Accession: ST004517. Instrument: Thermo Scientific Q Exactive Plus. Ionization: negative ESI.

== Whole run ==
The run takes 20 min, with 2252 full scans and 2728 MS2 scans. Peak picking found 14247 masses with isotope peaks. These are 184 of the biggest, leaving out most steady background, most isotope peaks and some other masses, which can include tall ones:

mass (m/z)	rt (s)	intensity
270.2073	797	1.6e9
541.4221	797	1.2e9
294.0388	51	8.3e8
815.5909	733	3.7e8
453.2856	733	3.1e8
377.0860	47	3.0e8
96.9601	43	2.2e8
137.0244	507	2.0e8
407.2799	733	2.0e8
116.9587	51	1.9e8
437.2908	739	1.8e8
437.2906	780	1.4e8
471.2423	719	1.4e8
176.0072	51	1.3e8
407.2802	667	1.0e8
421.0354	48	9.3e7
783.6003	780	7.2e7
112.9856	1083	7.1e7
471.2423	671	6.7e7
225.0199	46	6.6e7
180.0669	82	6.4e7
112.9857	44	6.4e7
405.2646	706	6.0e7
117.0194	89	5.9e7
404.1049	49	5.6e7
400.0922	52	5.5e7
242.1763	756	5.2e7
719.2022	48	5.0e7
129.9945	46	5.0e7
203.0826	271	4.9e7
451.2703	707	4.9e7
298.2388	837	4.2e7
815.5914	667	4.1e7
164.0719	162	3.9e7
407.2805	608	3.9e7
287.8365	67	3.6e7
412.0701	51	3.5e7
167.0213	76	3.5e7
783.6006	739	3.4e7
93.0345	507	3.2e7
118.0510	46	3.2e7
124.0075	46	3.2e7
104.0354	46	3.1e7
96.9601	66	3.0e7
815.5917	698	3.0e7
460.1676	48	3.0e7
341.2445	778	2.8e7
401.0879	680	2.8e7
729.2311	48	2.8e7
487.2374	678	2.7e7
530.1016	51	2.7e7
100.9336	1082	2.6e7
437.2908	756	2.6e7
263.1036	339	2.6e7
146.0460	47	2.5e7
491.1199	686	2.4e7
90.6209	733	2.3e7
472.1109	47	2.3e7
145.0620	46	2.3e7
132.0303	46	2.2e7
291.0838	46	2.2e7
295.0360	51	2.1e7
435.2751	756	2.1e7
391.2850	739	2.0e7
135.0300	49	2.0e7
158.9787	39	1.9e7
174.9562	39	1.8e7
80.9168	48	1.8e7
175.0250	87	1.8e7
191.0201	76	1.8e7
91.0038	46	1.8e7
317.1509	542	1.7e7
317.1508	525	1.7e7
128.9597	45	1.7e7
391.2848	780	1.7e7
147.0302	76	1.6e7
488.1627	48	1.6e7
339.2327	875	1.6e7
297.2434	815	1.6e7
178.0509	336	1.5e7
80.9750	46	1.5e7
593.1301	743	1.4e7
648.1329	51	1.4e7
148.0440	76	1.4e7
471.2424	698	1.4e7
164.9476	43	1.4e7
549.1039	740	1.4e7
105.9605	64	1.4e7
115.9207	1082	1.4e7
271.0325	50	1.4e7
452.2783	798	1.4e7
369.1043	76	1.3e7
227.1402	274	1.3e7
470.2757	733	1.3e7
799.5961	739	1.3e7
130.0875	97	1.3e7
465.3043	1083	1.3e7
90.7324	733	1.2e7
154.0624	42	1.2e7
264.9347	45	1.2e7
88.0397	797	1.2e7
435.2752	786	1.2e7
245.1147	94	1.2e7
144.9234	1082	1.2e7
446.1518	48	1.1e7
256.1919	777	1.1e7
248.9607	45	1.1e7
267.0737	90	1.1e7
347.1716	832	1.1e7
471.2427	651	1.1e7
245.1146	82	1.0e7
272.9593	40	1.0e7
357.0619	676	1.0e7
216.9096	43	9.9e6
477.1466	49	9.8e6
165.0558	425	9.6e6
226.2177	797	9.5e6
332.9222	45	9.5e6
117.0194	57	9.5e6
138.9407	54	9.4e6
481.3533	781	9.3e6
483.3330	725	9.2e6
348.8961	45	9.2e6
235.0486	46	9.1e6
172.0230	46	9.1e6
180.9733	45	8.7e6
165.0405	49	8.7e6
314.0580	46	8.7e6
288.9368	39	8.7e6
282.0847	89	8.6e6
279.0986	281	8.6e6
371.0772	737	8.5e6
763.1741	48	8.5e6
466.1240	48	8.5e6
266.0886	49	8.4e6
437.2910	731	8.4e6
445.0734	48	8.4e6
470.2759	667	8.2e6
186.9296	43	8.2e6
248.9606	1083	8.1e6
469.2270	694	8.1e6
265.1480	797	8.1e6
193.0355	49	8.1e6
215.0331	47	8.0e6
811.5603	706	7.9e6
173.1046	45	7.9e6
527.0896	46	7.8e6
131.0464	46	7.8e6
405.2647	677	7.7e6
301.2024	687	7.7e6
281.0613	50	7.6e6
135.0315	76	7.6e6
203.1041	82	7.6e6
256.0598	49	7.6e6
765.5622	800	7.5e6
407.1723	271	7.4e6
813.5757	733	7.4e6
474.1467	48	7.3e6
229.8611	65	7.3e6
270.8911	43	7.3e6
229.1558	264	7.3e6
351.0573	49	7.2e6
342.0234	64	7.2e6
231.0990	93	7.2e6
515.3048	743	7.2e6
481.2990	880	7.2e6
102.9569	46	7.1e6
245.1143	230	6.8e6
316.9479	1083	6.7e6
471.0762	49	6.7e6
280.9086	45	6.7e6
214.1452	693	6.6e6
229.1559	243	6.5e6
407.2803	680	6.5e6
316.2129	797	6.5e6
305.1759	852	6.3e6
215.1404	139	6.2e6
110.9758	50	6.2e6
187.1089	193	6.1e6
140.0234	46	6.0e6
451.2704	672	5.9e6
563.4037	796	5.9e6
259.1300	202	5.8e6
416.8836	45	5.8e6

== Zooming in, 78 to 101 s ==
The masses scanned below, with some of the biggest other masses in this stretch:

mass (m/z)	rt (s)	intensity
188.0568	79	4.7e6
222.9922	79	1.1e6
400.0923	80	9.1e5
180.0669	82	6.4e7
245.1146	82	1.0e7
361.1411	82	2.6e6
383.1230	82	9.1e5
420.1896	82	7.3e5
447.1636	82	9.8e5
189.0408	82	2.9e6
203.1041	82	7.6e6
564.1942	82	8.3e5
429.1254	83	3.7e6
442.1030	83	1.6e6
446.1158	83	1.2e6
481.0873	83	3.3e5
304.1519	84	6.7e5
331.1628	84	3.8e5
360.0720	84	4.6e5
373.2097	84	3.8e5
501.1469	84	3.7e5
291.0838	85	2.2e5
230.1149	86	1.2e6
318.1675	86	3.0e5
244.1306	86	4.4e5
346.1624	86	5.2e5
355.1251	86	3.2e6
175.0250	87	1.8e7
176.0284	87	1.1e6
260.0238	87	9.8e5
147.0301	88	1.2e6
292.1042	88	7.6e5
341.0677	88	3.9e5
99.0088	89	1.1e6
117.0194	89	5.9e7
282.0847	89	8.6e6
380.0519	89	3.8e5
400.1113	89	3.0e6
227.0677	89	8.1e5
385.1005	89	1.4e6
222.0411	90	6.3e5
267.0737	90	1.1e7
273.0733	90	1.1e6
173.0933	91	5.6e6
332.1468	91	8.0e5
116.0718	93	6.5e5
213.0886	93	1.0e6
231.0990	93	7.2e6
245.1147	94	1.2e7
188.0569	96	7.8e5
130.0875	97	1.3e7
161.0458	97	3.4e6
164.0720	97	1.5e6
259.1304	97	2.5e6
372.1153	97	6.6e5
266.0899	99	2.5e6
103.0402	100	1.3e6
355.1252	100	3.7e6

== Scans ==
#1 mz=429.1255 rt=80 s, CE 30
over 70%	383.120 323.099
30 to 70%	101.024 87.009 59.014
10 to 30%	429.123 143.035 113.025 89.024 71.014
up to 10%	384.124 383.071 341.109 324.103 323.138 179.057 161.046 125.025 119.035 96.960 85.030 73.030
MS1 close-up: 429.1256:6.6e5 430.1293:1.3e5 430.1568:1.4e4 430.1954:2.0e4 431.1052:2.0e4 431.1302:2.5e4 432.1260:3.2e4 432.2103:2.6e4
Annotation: Peaks explained: 383.120 C14H23O12-, 323.099 C12H19O10-, 101.024 C4H5O3-, 87.009 C3H3O3-, 71.014 C3H3O2-, 59.014 C2H3O2-. The ion is C15H25O14-. Confidence 1.00.

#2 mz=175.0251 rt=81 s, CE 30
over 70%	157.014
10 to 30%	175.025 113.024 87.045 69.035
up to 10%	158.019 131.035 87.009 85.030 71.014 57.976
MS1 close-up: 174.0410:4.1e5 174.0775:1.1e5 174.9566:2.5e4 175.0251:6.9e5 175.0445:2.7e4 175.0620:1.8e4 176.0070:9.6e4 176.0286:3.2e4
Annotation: Tricarballylic acid, C6H8O6, [M-H]-, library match (level 2). SMILES O=C(O)CC(CC(=O)O)C(=O)O A positional isomer or stereoisomer could give the same spectrum.

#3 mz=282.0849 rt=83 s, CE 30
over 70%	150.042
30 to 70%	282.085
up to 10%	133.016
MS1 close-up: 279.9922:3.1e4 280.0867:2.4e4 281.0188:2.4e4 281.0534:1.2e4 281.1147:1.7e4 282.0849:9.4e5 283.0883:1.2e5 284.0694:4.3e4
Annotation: [M-H]-, C10H13N5O5, c12ncn(C3OC(CO)C(O)C3O)c1[nH]c(N)nc2=O, Guanosine [level 2] A positional isomer or stereoisomer could give the same spectrum.

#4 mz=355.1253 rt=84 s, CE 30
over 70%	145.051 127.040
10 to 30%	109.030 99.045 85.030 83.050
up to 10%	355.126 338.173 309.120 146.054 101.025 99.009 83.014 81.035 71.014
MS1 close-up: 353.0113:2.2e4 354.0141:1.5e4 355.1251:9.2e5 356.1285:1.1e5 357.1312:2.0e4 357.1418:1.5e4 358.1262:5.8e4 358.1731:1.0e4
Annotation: Assigned ions: 145.051 C6H9O4-, 127.040 C6H7O3-, 109.030 C6H5O2-, 85.030 C4H5O2-. Ion formula probably C13H23O11-. Confidence 0.58.

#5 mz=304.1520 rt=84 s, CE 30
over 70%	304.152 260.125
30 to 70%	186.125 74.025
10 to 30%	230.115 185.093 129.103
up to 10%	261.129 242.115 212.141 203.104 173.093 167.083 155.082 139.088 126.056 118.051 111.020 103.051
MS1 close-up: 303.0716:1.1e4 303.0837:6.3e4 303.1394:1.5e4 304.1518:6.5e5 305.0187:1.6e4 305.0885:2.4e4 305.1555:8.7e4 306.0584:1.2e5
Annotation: Fragments: 260.125 C10H18N3O5-, 74.025 C2H4NO2-. The ion is C12H22N3O6-. Confidence 1.00.

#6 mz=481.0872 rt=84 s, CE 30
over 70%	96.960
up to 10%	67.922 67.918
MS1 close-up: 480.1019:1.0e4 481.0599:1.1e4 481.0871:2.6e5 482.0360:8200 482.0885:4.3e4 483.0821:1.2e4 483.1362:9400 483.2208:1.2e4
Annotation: Likely inorganic or metal-containing ion. Confidence 0.65.

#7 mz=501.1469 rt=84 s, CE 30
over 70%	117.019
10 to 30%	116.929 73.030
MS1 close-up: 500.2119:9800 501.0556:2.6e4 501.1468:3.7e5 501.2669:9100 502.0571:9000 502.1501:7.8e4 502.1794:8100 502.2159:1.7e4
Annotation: Assigned ions: 117.019 C4H5O4-, 73.030 C3H5O2-. Ion formula probably C18H29O16-. Confidence 0.52.

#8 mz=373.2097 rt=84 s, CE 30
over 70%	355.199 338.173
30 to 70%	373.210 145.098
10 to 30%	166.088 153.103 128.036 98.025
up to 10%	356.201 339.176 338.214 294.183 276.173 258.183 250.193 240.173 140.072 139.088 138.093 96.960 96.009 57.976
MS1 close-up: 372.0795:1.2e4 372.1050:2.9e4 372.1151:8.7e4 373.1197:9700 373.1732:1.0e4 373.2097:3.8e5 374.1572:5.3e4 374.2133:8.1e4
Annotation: Likely formula C16H30N4O6 ([M-H]-, ion C16H29N4O6-). Confidence 0.97. Class: Polypeptides.
Structure candidates for C16H30N4O6 [M-H]-, most likely first: aspartylleucyllysine, CC(C)CC(NC(=O)C(N)CC(=O)O)C(=O)NC(CCCCN)C(=O)O, p=0.08; aspartylisoleucyllysine, CCC(C)C(NC(=O)C(N)CC(=O)O)C(=O)NC(CCCCN)C(=O)O, p=0.06; other, p=0.86

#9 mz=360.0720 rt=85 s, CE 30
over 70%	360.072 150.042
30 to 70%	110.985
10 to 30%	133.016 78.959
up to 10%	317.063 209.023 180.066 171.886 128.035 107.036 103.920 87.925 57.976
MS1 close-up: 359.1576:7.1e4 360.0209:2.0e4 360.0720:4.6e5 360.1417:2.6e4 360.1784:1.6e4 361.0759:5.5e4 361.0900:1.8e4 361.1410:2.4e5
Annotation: Likely formula C11H16N5O7P ([M-H]-, ion C11H15N5O7P-). Confidence 0.98.
Structure candidates for C11H16N5O7P [M-H]-, most likely first: COP(=O)(O)OCC1OC(n2cnc3c(=O)[nH]c(N)nc32)CC1O, p=0.24; COP(=O)(O)OC1CC(n2cnc3c(=O)[nH]c(N)nc32)OC1CO, p=0.03; other, p=0.73

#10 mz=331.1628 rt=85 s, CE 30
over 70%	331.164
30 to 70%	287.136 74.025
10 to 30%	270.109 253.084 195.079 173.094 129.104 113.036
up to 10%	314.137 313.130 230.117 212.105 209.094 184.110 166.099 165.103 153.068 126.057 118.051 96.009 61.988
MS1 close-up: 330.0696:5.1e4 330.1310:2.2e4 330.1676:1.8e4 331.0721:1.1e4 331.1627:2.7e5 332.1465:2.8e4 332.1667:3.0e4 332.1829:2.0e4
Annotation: Tentative formulas, best first: C13H23N4O6-, score 0.88.

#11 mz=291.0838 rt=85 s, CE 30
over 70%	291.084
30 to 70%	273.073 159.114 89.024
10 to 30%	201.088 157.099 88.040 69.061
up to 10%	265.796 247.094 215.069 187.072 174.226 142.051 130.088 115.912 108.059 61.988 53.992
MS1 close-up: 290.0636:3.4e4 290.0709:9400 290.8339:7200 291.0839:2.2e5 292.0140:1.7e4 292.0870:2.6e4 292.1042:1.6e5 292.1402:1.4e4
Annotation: C10H16N2O8, seen as [M-H]-; assigned to EDTA, O=C(O)CN(CCN(CC(=O)O)CC(=O)O)CC(=O)O. Confidence 0.91.
Structure candidates for C10H16N2O8 [M-H]-, most likely first: EDTA, O=C(O)CN(CCN(CC(=O)O)CC(=O)O)CC(=O)O, p=0.91; other, p=0.09

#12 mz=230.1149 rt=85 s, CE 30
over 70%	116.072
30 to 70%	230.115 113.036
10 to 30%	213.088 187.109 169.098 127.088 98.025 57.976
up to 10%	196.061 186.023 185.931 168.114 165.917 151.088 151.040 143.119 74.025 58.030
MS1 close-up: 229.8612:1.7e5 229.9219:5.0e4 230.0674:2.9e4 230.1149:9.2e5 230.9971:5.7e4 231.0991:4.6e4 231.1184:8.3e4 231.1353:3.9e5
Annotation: Fragment formulas: 213.088 C9H13N2O4-, 187.109 C8H15N2O3-, 127.088 C6H11N2O-, 116.072 C5H10NO2-, 113.036 C4H5N2O2-, 98.025 C4H4NO2-. The ion is C9H16N3O4-. Confidence 1.00. Class: Carboxylic acids and derivatives. Possibly formed in the source.

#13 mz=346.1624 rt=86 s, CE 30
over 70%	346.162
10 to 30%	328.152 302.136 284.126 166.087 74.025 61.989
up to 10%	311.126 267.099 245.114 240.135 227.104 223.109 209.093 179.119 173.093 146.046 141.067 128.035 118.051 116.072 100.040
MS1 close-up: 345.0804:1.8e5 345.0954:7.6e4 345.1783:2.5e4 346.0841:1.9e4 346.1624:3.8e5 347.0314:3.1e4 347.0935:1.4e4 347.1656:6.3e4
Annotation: The ion is C14H24N3O7-. Confidence 1.00.

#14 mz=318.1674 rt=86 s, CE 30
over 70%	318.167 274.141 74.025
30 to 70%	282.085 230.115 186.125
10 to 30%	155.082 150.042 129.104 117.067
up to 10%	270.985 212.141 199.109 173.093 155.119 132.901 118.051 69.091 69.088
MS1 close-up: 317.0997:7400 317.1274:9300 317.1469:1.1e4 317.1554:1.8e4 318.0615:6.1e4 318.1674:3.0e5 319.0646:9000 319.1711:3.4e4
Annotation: Likely formula C13H25N3O6 ([M-H]-, ion C13H24N3O6-). Confidence 0.94.

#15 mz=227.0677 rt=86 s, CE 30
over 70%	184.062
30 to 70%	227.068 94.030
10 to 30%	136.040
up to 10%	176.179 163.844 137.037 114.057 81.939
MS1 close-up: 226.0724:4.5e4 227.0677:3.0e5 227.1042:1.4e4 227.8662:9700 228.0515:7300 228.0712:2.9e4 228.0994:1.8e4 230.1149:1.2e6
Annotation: Fragments: 184.062 C8H10NO4-, 136.040 C7H6NO2-, 114.057 C5H8NO2-, 94.030 C5H4NO-. The ion is C9H11N2O5-. Confidence 1.00. Class: Pyrimidine nucleosides.

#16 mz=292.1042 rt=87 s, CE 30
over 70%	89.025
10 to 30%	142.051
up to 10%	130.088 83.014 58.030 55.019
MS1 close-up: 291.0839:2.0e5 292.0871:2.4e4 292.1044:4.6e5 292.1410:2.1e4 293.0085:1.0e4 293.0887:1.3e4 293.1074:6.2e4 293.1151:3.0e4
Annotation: Assigned ions: 142.051 C6H8NO3-, 130.088 C6H12NO2-, 89.025 C3H5O3-, 83.014 C4H3O2-. Likely formula C11H19NO8 ([M-H]-, ion C11H18NO8-). Confidence 0.99. Class: Organooxygen compounds.
Structure candidates for C11H19NO8 [M-H]-, most likely first: N-Acetylmuramic acid, CC(=O)NC(C=O)C(OC(C)C(=O)O)C(O)C(O)CO, p=0.75; CC(=O)OC1OC(CO)C(O)C(OC(C)C(=O)O)C1N, p=0.03; other, p=0.22

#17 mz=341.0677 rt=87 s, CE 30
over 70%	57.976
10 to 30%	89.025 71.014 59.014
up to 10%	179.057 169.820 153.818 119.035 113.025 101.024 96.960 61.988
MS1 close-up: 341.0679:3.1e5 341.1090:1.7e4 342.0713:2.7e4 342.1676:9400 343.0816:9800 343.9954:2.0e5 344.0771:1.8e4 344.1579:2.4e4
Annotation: No confident match or formula.

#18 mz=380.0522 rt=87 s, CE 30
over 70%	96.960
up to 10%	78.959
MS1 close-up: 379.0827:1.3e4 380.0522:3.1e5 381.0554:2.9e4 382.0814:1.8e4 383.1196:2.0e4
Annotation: Likely inorganic or metal-containing ion. Confidence 0.65.

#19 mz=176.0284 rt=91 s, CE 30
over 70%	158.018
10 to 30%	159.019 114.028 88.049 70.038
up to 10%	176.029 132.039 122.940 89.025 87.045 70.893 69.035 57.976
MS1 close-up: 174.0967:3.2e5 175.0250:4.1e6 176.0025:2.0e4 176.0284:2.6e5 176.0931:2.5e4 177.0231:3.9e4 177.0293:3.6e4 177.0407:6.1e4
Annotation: The ion is C6H7O6-. What was isolated is the M+1 isotope of that ion.

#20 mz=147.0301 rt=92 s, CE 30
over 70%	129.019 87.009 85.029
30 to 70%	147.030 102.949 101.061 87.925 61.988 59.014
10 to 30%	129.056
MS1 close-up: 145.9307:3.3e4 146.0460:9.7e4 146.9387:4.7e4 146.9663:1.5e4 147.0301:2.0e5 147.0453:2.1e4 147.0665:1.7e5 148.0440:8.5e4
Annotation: The ion is C5H7O5-. Confidence 1.00.

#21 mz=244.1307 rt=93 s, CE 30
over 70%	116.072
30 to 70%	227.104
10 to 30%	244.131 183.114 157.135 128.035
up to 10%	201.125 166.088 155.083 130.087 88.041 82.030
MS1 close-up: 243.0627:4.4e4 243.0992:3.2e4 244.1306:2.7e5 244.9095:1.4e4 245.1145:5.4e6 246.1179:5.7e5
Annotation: [M-H]- of C10H19N3O4; a weak lead is Glutaminyl-Valine, CC(C)C(NC(=O)C(N)CCC(N)=O)C(=O)O or something close to it. Confidence 0.51.
Structure candidates for C10H19N3O4 [M-H]-, most likely first: Glutaminyl-Valine, CC(C)C(NC(=O)C(N)CCC(N)=O)C(=O)O, p=0.40; other, p=0.60

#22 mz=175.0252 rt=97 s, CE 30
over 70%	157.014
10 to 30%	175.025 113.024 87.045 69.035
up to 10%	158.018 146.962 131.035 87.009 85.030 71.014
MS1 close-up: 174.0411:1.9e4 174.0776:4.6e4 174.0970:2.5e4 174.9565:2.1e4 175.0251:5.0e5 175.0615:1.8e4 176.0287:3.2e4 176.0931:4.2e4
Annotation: Assigned ions: 157.014 C6H5O5-, 87.045 C4H7O2-, 69.035 C4H5O-. [M-H]- of Tricarballylic acid (C6H8O6); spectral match. O=C(O)CC(CC(=O)O)C(=O)O

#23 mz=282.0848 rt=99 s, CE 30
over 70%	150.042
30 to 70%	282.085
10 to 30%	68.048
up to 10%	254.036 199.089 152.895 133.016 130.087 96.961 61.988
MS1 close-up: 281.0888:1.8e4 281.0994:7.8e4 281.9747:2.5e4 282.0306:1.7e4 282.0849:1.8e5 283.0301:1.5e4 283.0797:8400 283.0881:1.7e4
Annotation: [M-H]- of C10H13N5O5; probably Guanosine, Nc1nc2c(ncn2C2OC(CO)C(O)C2O)c(=O)[nH]1 or a near isomer. Confidence 0.76.
Structure candidates for C10H13N5O5 [M-H]-, most likely first: Guanosine, Nc1nc2c(ncn2C2OC(CO)C(O)C2O)c(=O)[nH]1, p=0.28; Nc1nc2c(ncn2C2(O)COC(CO)C2O)c(=O)[nH]1, p=0.05; other, p=0.67

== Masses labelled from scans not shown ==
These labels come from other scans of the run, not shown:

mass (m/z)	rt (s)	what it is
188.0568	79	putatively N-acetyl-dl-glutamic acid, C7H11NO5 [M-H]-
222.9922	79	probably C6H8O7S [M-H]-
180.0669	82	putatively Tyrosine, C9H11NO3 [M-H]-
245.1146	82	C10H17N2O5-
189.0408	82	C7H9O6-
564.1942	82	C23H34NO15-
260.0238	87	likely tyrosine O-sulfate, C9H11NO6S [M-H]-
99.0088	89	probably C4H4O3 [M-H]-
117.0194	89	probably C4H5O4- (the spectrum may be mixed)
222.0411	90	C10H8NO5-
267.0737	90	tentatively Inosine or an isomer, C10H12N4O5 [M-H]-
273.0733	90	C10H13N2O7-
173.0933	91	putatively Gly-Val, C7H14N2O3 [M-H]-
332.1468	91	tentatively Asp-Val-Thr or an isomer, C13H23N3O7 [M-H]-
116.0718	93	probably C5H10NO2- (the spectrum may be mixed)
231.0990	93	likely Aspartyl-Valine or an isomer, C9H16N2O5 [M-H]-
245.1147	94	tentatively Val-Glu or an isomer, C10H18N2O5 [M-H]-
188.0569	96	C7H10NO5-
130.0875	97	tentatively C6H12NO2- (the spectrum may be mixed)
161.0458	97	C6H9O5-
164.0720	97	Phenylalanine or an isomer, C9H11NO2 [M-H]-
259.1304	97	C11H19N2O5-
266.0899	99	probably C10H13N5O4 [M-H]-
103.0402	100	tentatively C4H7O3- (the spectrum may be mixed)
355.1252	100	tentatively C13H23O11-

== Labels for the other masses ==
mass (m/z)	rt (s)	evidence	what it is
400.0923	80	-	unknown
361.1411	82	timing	probably [2M-H]- of the molecule that gives 180.0669 (putatively Tyrosine)
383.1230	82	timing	probably [2M+Na-2H]- of the molecule that gives 180.0669 (putatively Tyrosine)
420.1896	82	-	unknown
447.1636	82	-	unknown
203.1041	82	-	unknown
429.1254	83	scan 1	C15H25O14-
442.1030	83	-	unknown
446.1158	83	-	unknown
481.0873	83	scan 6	probably an inorganic or metal-containing ion
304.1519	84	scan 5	C12H22N3O6-
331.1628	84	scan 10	unknown
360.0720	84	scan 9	probably C11H16N5O7P [M-H]-
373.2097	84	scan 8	probably C16H30N4O6 [M-H]-
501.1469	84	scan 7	tentatively C18H29O16-
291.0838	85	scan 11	EDTA, C10H16N2O8 [M-H]-, usually a lab contaminant
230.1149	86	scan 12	C9H16N3O4-
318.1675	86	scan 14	probably C13H25N3O6 [M-H]-
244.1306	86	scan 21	tentatively Glutaminyl-Valine or an isomer, C10H19N3O4 [M-H]-
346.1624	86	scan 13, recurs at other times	C14H24N3O7- (perhaps background, or a peak's tail)
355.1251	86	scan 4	tentatively C13H23O11-
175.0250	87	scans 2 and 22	putatively Tricarballylic acid, C6H8O6 [M-H]-
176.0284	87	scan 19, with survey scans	probably an isotope peak of 175.0250
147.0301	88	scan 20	C5H7O5-
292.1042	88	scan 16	probably C11H19NO8 [M-H]-
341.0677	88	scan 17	unknown
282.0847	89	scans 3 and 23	putatively Guanosine, C10H13N5O5 [M-H]-
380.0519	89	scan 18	probably an inorganic or metal-containing ion
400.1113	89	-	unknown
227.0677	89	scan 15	C9H11N2O5-
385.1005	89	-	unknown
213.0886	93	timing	probably [M-H-H2O]- of the molecule that gives 231.0990 (likely Aspartyl-Valine or an isomer)
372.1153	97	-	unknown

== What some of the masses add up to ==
- At 82 s, 3 masses probably come from one molecule, putatively Tyrosine (C9H11NO3): 180.0669 [M-H]-, 361.1411 [2M-H]- and 383.1230 [2M+Na-2H]-.
- At 93 s, 2 masses probably come from one molecule, likely Aspartyl-Valine or an isomer (C9H16N2O5): 231.0990 [M-H]- and 213.0886 [M-H-H2O]-.